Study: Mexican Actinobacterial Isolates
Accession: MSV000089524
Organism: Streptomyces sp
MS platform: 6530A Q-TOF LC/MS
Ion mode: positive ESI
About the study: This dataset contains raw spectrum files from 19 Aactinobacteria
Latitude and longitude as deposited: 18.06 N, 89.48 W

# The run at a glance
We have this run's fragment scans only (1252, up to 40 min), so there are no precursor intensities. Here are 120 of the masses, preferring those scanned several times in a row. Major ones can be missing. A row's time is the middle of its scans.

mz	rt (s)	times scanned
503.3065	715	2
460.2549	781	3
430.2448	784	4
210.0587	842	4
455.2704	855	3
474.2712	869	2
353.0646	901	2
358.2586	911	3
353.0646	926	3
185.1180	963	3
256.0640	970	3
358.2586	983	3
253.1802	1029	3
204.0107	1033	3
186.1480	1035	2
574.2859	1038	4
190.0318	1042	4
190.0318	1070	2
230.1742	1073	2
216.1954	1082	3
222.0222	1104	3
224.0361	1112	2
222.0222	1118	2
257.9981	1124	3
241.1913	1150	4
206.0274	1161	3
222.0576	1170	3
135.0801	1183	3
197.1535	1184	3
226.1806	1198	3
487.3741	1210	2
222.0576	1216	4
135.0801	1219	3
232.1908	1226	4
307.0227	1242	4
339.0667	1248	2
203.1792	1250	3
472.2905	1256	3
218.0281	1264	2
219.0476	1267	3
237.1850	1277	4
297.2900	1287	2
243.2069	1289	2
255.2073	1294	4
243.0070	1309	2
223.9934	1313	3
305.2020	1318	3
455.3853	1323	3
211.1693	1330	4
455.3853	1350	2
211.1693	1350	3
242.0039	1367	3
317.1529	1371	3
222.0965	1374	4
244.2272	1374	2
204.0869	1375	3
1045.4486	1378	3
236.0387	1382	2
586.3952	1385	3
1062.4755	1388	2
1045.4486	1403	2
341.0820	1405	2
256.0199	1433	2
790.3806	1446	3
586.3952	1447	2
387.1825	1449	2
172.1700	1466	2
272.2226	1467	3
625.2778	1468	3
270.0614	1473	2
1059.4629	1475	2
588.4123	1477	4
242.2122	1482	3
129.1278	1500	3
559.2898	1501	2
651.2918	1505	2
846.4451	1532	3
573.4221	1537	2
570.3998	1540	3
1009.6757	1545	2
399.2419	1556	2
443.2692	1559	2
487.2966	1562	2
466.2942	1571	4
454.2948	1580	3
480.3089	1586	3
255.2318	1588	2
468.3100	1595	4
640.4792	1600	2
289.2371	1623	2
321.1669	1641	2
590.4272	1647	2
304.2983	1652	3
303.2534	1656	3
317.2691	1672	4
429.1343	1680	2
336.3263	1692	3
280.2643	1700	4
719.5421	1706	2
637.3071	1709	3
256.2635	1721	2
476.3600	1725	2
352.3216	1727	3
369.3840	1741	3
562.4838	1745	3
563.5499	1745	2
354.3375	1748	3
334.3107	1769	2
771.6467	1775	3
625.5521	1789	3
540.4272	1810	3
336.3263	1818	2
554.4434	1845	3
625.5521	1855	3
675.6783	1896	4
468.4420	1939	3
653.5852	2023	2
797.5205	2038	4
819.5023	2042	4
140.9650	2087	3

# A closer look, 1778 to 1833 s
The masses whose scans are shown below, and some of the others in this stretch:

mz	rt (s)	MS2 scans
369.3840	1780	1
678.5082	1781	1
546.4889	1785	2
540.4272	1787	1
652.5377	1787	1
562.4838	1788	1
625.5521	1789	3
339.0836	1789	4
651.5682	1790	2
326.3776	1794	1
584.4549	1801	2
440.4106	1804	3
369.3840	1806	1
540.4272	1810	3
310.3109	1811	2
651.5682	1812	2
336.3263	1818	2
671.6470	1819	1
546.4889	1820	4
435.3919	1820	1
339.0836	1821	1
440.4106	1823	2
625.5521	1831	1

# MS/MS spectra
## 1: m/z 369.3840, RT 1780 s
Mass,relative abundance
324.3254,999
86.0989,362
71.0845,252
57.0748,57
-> Ion C23H49N2O+, likely [M+H]+ of C23H48N2O; structure open.
Annotated peaks: 324.3254 C21H42NO+ (loss of C2H7N); 71.0845 C5H11+
Chance of each structure for C23H48N2O [M+H]+: Stearamidopropyl dimethylamine, CCCCCCCCCCCCCCCCCC(=O)NCCCN(C)C: 0.43; N-[3-(dimethylamino)propyl]-16-methylheptadecanamide, CC(C)CCCCCCCCCCCCCCC(=O)NCCCN(C)C: 0.20; other: 0.37

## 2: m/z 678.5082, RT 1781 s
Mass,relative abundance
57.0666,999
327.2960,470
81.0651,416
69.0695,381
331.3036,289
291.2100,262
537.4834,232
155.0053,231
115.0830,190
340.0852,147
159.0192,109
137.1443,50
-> Best ion formula, uncertain: C36H73NO8P+. Much of the strong signal is not assigned to this ion.

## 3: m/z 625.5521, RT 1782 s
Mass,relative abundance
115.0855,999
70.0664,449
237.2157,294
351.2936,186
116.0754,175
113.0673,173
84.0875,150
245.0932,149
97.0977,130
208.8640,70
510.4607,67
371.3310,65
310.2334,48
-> Ion C37H73N2O5+, likely [M+H]+ of C37H72N2O5; structure open. Likely class: Carboxylic acids and derivatives. This scan alone may not settle the call.
Annotated peaks: 510.4607 C35H60NO+; 115.0855 C5H11N2O+; 70.0664 C4H8N+
Chance of each structure for C37H72N2O5 [M+H]+: Ornithine-containing lipid, CC(C)CCCCCCCCCCCC(=O)OC(CCCCCCCCCCCC(C)C)CC(=O)NC(CCCN)C(=O)O: 0.12; 5-amino-2-(9-decanoyloxydocosanoylamino)pentanoic acid, CCCCCCCCCCCCCC(CCCCCCCC(=O)NC(CCCN)C(=O)O)OC(=O)CCCCCCCCC: 0.03; CCCCCCCCCCCCCCCC(=O)OC(CCCCCCCC)CCCCCCC(=O)NC(CCCN)C(=O)O: 0.03; other: 0.82

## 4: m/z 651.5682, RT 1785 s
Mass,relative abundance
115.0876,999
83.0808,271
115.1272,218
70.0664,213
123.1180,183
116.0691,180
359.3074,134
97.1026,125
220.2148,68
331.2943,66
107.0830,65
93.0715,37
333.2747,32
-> Low-mass fragments fit 123.1180 C9H15+, 116.0691 C5H10NO2+, 115.0876 C5H11N2O+, 97.1026 C7H13+, 70.0664 C4H8N+. Possible markers: 70.0664 (proline immonium). No confident formula. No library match.

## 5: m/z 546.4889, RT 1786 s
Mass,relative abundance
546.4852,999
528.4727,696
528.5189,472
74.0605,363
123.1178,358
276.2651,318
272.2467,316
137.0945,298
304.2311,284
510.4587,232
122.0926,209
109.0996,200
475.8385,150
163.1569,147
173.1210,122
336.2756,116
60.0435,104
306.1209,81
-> Best ion formula, uncertain: C35H64NO3+. This scan alone may not settle the call.
Annotated peaks: 546.4852 precursor; 528.4727 C35H62NO2+ (loss of H2O); 276.2651 C19H34N+; 137.0945 C9H13O+; 123.1178 C9H15+; 109.0996 C8H13+; 74.0605 C3H8NO+; 60.0435 C2H6NO+
Chance of each structure for C35H60O3 [M+NH4]+: CCCCCCCOC(=O)OC1CCC2(C)C(=CCC3C2CCC2(C)C(C(C)CCCC(C)C)CCC32)C1: 0.09; CCCCCCCC(=O)OC1CCC2(C)C(=CCC3C2CCC2(C)C(C(C)CCC(O)C(C)C)CCC32)C1: 0.03; CCCCCCCCCCCOC(=O)CCC(C)C1CCC2C3CC=C4CC(O)CCC4(C)C3CCC12C: 0.03; other: 0.85

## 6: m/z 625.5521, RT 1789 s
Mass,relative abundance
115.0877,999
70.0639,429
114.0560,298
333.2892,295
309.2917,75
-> Ion C37H73N2O5+, likely [M+H]+ of C37H72N2O5; structure open. Likely class: Carboxylic acids and derivatives.
Annotated peaks: 333.2892 C21H37N2O+; 309.2917 C19H37N2O+; 115.0877 C5H11N2O+; 114.0560 C5H8NO2+; 70.0639 C4H8N+
Chance of each structure for C37H72N2O5 [M+H]+: Ornithine-containing lipid, CC(C)CCCCCCCCCCCC(=O)OC(CCCCCCCCCCCC(C)C)CC(=O)NC(CCCN)C(=O)O: 0.11; 5-amino-2-(7-docosanoyloxydecanoylamino)pentanoic acid, CCCCCCCCCCCCCCCCCCCCCC(=O)OC(CCC)CCCCCC(=O)NC(CCCN)C(=O)O: 0.04; 5-amino-2-(9-undecanoyloxyhenicosanoylamino)pentanoic acid, CCCCCCCCCCCCC(CCCCCCCC(=O)NC(CCCN)C(=O)O)OC(=O)CCCCCCCCCC: 0.04; 5-amino-2-(9-decanoyloxydocosanoylamino)pentanoic acid, CCCCCCCCCCCCCC(CCCCCCCC(=O)NC(CCCN)C(=O)O)OC(=O)CCCCCCCCC: 0.03; CCCCCCCCCCCCCC(=O)OC(CCCCCCCCC)CCCCCCCC(=O)NC(CCCN)C(=O)O: 0.03; other: 0.75

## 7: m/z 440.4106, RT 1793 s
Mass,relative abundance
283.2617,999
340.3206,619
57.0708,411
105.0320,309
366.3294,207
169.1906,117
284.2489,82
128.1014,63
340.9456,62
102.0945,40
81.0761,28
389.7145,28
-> Best ion formula, uncertain: C27H54NO3+.
Annotated peaks: 340.3206 C21H42NO2+; 283.2617 C18H35O2+; 105.0320 C7H5O+; 57.0708 C4H9+

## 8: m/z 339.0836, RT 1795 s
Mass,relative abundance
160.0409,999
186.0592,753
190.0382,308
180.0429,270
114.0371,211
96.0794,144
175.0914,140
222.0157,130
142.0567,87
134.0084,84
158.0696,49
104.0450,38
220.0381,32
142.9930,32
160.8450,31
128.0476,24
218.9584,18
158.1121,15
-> [M+H]+ of C15H18N2O3S2; a weak lead is Pyochelin Methyl Ester, COC(=O)C1CSC(C2CSC(c3ccccc3O)=N2)N1C or something close to it.
Annotated peaks: 186.0592 C8H12NO2S+; 175.0914 C7H15N2OS+; 134.0084 C4H8NS2+; 114.0371 C5H8NS+; 96.0794 C6H10N+
Chance of each structure for C15H18N2O3S2 [M+H]+: Pyochelin Methyl Ester, COC(=O)C1CSC(C2CSC(c3ccccc3O)=N2)N1C: 0.21; Thiazostatin B, CN1C(C2CSC(c3ccccc3O)=N2)SCC1(C)C(=O)O: 0.21; other: 0.58

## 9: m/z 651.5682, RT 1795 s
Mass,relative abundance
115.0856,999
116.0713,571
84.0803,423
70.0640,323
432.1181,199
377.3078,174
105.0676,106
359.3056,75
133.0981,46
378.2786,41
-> Best ion formula, uncertain: C39H75N2O5+.
Annotated peaks: 377.3078 C24H41O3+; 133.0981 C5H13N2O2+; 116.0713 C5H10NO2+; 115.0856 C5H11N2O+; 84.0803 C5H10N+; 70.0640 C4H8N+
Chance of each structure for C39H74N2O5 [M+H]+: CCCCCCCCC=CCCCC(CCCCCCCC(=O)NC(CCCN)C(=O)O)OC(=O)CCCCCCCCCCC: 0.14; CCCCCCCCCCC=CCCCCCCCCCCCC(=O)OC(CCC)CCCCCC(=O)NC(CCCN)C(=O)O: 0.05; CCCCCCCCCC=CCCCCCCCCCC(=O)OC(CCCCCC)CCCCCC(=O)NC(CCCN)C(=O)O: 0.04; CCCCCCC=CCCCCCCCC(=O)OC(CCCCCCCCC)CCCCCCCC(=O)NC(CCCN)C(=O)O: 0.04; CCCCCCCCCCC=CCCCC(CCCCCCCC(=O)NC(CCCN)C(=O)O)OC(=O)CCCCCCCCC: 0.03; other: 0.70

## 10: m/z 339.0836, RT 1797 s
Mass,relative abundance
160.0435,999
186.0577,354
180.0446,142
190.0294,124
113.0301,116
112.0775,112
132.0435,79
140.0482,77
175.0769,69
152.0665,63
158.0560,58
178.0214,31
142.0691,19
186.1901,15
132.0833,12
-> No confident formula. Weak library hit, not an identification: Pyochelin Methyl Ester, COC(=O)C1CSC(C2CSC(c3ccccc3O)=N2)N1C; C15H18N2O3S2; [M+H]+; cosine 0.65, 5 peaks.

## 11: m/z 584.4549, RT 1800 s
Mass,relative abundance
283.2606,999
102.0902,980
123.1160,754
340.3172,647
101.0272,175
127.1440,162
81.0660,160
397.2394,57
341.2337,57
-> Tentative formulas, best first: C33H62NO7+ 0.33. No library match.

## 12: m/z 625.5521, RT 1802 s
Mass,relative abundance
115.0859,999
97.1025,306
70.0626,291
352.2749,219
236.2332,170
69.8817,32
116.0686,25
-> Ion C37H73N2O5+, likely [M+H]+ of C37H72N2O5; structure open. Likely class: Carboxylic acids and derivatives.
Annotated peaks: 115.0859 C5H11N2O+; 97.1025 C7H13+
Chance of each structure for C37H72N2O5 [M+H]+: Ornithine-containing lipid, CC(C)CCCCCCCCCCCC(=O)OC(CCCCCCCCCCCC(C)C)CC(=O)NC(CCCN)C(=O)O: 0.13; 5-amino-2-(9-decanoyloxydocosanoylamino)pentanoic acid, CCCCCCCCCCCCCC(CCCCCCCC(=O)NC(CCCN)C(=O)O)OC(=O)CCCCCCCCC: 0.03; CCCCCCCCCCCCCCCC(=O)OC(CCCCCCCC)CCCCCCC(=O)NC(CCCN)C(=O)O: 0.03; other: 0.81

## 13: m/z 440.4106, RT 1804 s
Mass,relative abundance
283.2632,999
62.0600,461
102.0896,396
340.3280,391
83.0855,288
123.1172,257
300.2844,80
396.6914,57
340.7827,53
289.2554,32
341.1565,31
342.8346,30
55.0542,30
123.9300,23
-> Best ion formula, uncertain: C27H54NO3+.
Annotated peaks: 283.2632 C18H35O2+; 123.1172 C9H15+; 102.0896 C5H12NO+; 83.0855 C6H11+; 62.0600 C2H8NO+

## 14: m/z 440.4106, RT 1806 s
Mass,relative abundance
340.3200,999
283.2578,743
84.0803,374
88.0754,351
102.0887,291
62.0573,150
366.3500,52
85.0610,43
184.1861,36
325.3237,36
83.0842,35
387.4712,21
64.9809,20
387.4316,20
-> Best ion formula, uncertain: C27H54NO3+. This scan alone may not settle the call.
Annotated peaks: 340.3200 C21H42NO2+; 88.0754 C4H10NO+; 84.0803 C5H10N+

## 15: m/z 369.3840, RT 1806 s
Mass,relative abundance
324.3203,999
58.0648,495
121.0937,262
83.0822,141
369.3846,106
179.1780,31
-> Best ion formula, uncertain: C23H49N2O+. Much of the strong signal is not assigned to this ion.

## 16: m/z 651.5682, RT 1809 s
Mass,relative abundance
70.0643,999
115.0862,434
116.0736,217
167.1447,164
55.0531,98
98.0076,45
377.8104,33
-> Ion C39H75N2O5+, likely [M+H]+ of C39H74N2O5; structure open. Likely class: Carboxylic acids and derivatives.
Annotated peaks: 167.1447 C11H19O+; 115.0862 C5H11N2O+; 70.0643 C4H8N+; 55.0531 C4H7+
Chance of each structure for C39H74N2O5 [M+H]+: CCCCCCC=CCCCCCCCC(=O)OC(CCCCCCCCC)CCCCCCCC(=O)NC(CCCN)C(=O)O: 0.15; CCCCCCCCC=CCCCC(CCCCCCCC(=O)NC(CCCN)C(=O)O)OC(=O)CCCCCCCCCCC: 0.04; other: 0.81

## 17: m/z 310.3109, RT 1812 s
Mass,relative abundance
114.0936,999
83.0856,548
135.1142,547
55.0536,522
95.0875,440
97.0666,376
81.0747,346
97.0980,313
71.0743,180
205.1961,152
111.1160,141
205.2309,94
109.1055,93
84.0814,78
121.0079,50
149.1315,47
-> Ion C20H40NO+, likely [M+H]+ of C20H39NO; structure open. Much of the strong signal is not assigned to this ion.

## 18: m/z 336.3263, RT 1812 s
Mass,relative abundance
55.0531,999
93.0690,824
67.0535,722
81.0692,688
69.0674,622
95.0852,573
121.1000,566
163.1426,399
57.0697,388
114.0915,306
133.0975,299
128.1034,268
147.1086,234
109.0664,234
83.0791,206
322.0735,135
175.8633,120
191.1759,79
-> Best ion formula, uncertain: C22H42NO+.
Annotated peaks: 121.1000 C9H13+; 114.0915 C6H12NO+; 109.0664 C7H9O+; 95.0852 C7H11+; 93.0690 C7H9+; 81.0692 C6H9+; 67.0535 C5H7+; 57.0697 C4H9+; 55.0531 C4H7+

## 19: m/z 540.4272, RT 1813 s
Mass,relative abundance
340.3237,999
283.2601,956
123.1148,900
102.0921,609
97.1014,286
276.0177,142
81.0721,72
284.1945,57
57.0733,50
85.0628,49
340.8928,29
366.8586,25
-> Ion C31H58NO6+, likely [M+H]+ of C31H57NO6; structure open. Likely class: Fatty Acyls.
Annotated peaks: 340.3237 C21H42NO2+; 283.2601 C18H35O2+; 123.1148 C9H15+; 102.0921 C5H12NO+; 97.1014 C7H13+; 85.0628 C5H9O+
Chance of each structure for C31H57NO6 [M+H]+: CCCCCCCCCCCCCCCC(=O)OCCN1C(C)(C)CC(OC(=O)CCC(=O)O)CC1(C)C (in silico): 0.23; other: 0.77

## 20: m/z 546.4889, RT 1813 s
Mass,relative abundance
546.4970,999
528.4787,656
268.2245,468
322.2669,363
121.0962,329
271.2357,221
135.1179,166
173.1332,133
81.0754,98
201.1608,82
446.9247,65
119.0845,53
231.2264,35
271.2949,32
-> Precursor loses H2O to 528.4787. Low-mass fragments fit 135.1179 C10H15+. No confident formula. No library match.

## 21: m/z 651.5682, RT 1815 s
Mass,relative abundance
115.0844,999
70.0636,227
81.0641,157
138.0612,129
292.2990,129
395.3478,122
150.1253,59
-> Composition C39H75N2O5+; not identified further. This scan alone may not settle the call.

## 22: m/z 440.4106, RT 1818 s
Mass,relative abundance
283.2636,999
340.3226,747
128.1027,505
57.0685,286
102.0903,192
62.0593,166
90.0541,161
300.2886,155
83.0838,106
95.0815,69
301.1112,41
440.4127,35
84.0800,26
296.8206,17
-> Ion C27H54NO3+, likely [M+H]+ of C27H53NO3; structure open.
Annotated peaks: 440.4127 precursor; 340.3226 C21H42NO2+; 300.2886 C18H38NO2+; 283.2636 C18H35O2+; 102.0903 C5H12NO+; 90.0541 C3H8NO2+; 83.0838 C6H11+; 62.0593 C2H8NO+; 57.0685 C4H9+
Chance of each structure for C27H53NO3 [M+H]+: CCCCCCCCCCCCCCCC(=O)OCCN1C(C)(C)CC(O)CC1(C)C (in silico): 0.20; other: 0.80

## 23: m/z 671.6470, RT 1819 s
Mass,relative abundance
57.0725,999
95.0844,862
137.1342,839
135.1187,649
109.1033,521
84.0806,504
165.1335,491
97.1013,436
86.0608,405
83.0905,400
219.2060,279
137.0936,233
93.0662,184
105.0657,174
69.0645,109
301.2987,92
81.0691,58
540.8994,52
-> Low-mass fragments fit 137.1342 C10H17+, 97.1013 C7H13+, 86.0608 C4H8NO+, 84.0806 C5H10N+. Possible markers: 84.0806 (lysine or pipecolate immonium). No confident formula. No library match.

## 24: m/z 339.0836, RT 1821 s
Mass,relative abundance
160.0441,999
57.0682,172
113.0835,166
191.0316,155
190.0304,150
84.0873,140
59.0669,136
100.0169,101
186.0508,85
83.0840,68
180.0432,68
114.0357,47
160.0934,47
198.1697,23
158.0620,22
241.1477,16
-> Low-mass fragments fit 83.0840 C6H11+, 57.0682 C4H9+. Tentative formulas, best first: C15H19N2O3S2+ 0.19. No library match.

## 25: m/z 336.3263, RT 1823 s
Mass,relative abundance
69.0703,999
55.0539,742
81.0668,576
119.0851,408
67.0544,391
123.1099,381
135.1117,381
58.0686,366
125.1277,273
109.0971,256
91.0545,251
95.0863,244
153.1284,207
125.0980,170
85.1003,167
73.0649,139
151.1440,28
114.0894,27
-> Best ion formula, uncertain: C22H42NO+.
Annotated peaks: 153.1284 C10H17O+; 119.0851 C9H11+; 95.0863 C7H11+; 91.0545 C7H7+; 85.1003 C6H13+; 73.0649 C4H9O+; 69.0703 C5H9+; 67.0544 C5H7+; 55.0539 C4H7+

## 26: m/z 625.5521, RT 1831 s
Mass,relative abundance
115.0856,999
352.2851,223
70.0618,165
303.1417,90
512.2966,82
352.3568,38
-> Ion C37H73N2O5+, likely [M+H]+ of C37H72N2O5; structure open. Likely class: Carboxylic acids and derivatives.
Annotated peaks: 352.2851 C21H38NO3+; 115.0856 C5H11N2O+
Chance of each structure for C37H72N2O5 [M+H]+: CCCCCCCCCCCCCCCC(=O)OC(CCCCCCCCCCCCC)CC(=O)NC(CCCN)C(=O)O: 0.16; CCCCCCCCCCCCCCCC(=O)OC(CCCCCCCC)CCCCCCC(=O)NC(CCCN)C(=O)O: 0.12; other: 0.72

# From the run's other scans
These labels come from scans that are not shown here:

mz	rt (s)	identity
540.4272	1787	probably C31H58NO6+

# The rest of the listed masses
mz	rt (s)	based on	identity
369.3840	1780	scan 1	probably C23H48N2O [M+H]+
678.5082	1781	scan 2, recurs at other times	tentatively C36H73NO8P+ (the spectrum may be mixed) (perhaps background, or a peak's tail)
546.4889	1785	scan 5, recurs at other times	tentatively C35H64NO3+ (perhaps background, or a peak's tail)
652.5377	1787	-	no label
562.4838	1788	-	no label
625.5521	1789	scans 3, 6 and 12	probably C37H72N2O5 [M+H]+
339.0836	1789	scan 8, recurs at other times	tentatively Pyochelin Methyl Ester or an isomer, C15H18N2O3S2 [M+H]+ (perhaps background, or a peak's tail)
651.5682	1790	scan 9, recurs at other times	tentatively C39H75N2O5+ (perhaps background, or a peak's tail)
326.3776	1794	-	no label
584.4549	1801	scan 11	no label
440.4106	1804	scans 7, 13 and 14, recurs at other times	tentatively C27H54NO3+ (perhaps background, or a peak's tail)
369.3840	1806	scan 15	tentatively C23H49N2O+ (the spectrum may be mixed)
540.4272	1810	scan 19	probably C31H57NO6 [M+H]+
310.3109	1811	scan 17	probably C20H39NO [M+H]+ (the spectrum may be mixed)
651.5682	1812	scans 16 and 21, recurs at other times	probably C39H74N2O5 [M+H]+ (perhaps background, or a peak's tail)
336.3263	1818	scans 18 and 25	tentatively C22H42NO+
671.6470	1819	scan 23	no label
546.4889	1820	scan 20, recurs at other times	no label (perhaps background, or a peak's tail)
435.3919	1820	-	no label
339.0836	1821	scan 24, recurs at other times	no label (perhaps background, or a peak's tail)
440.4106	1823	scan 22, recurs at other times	probably C27H53NO3 [M+H]+ (perhaps background, or a peak's tail)
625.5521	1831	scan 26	probably C37H72N2O5 [M+H]+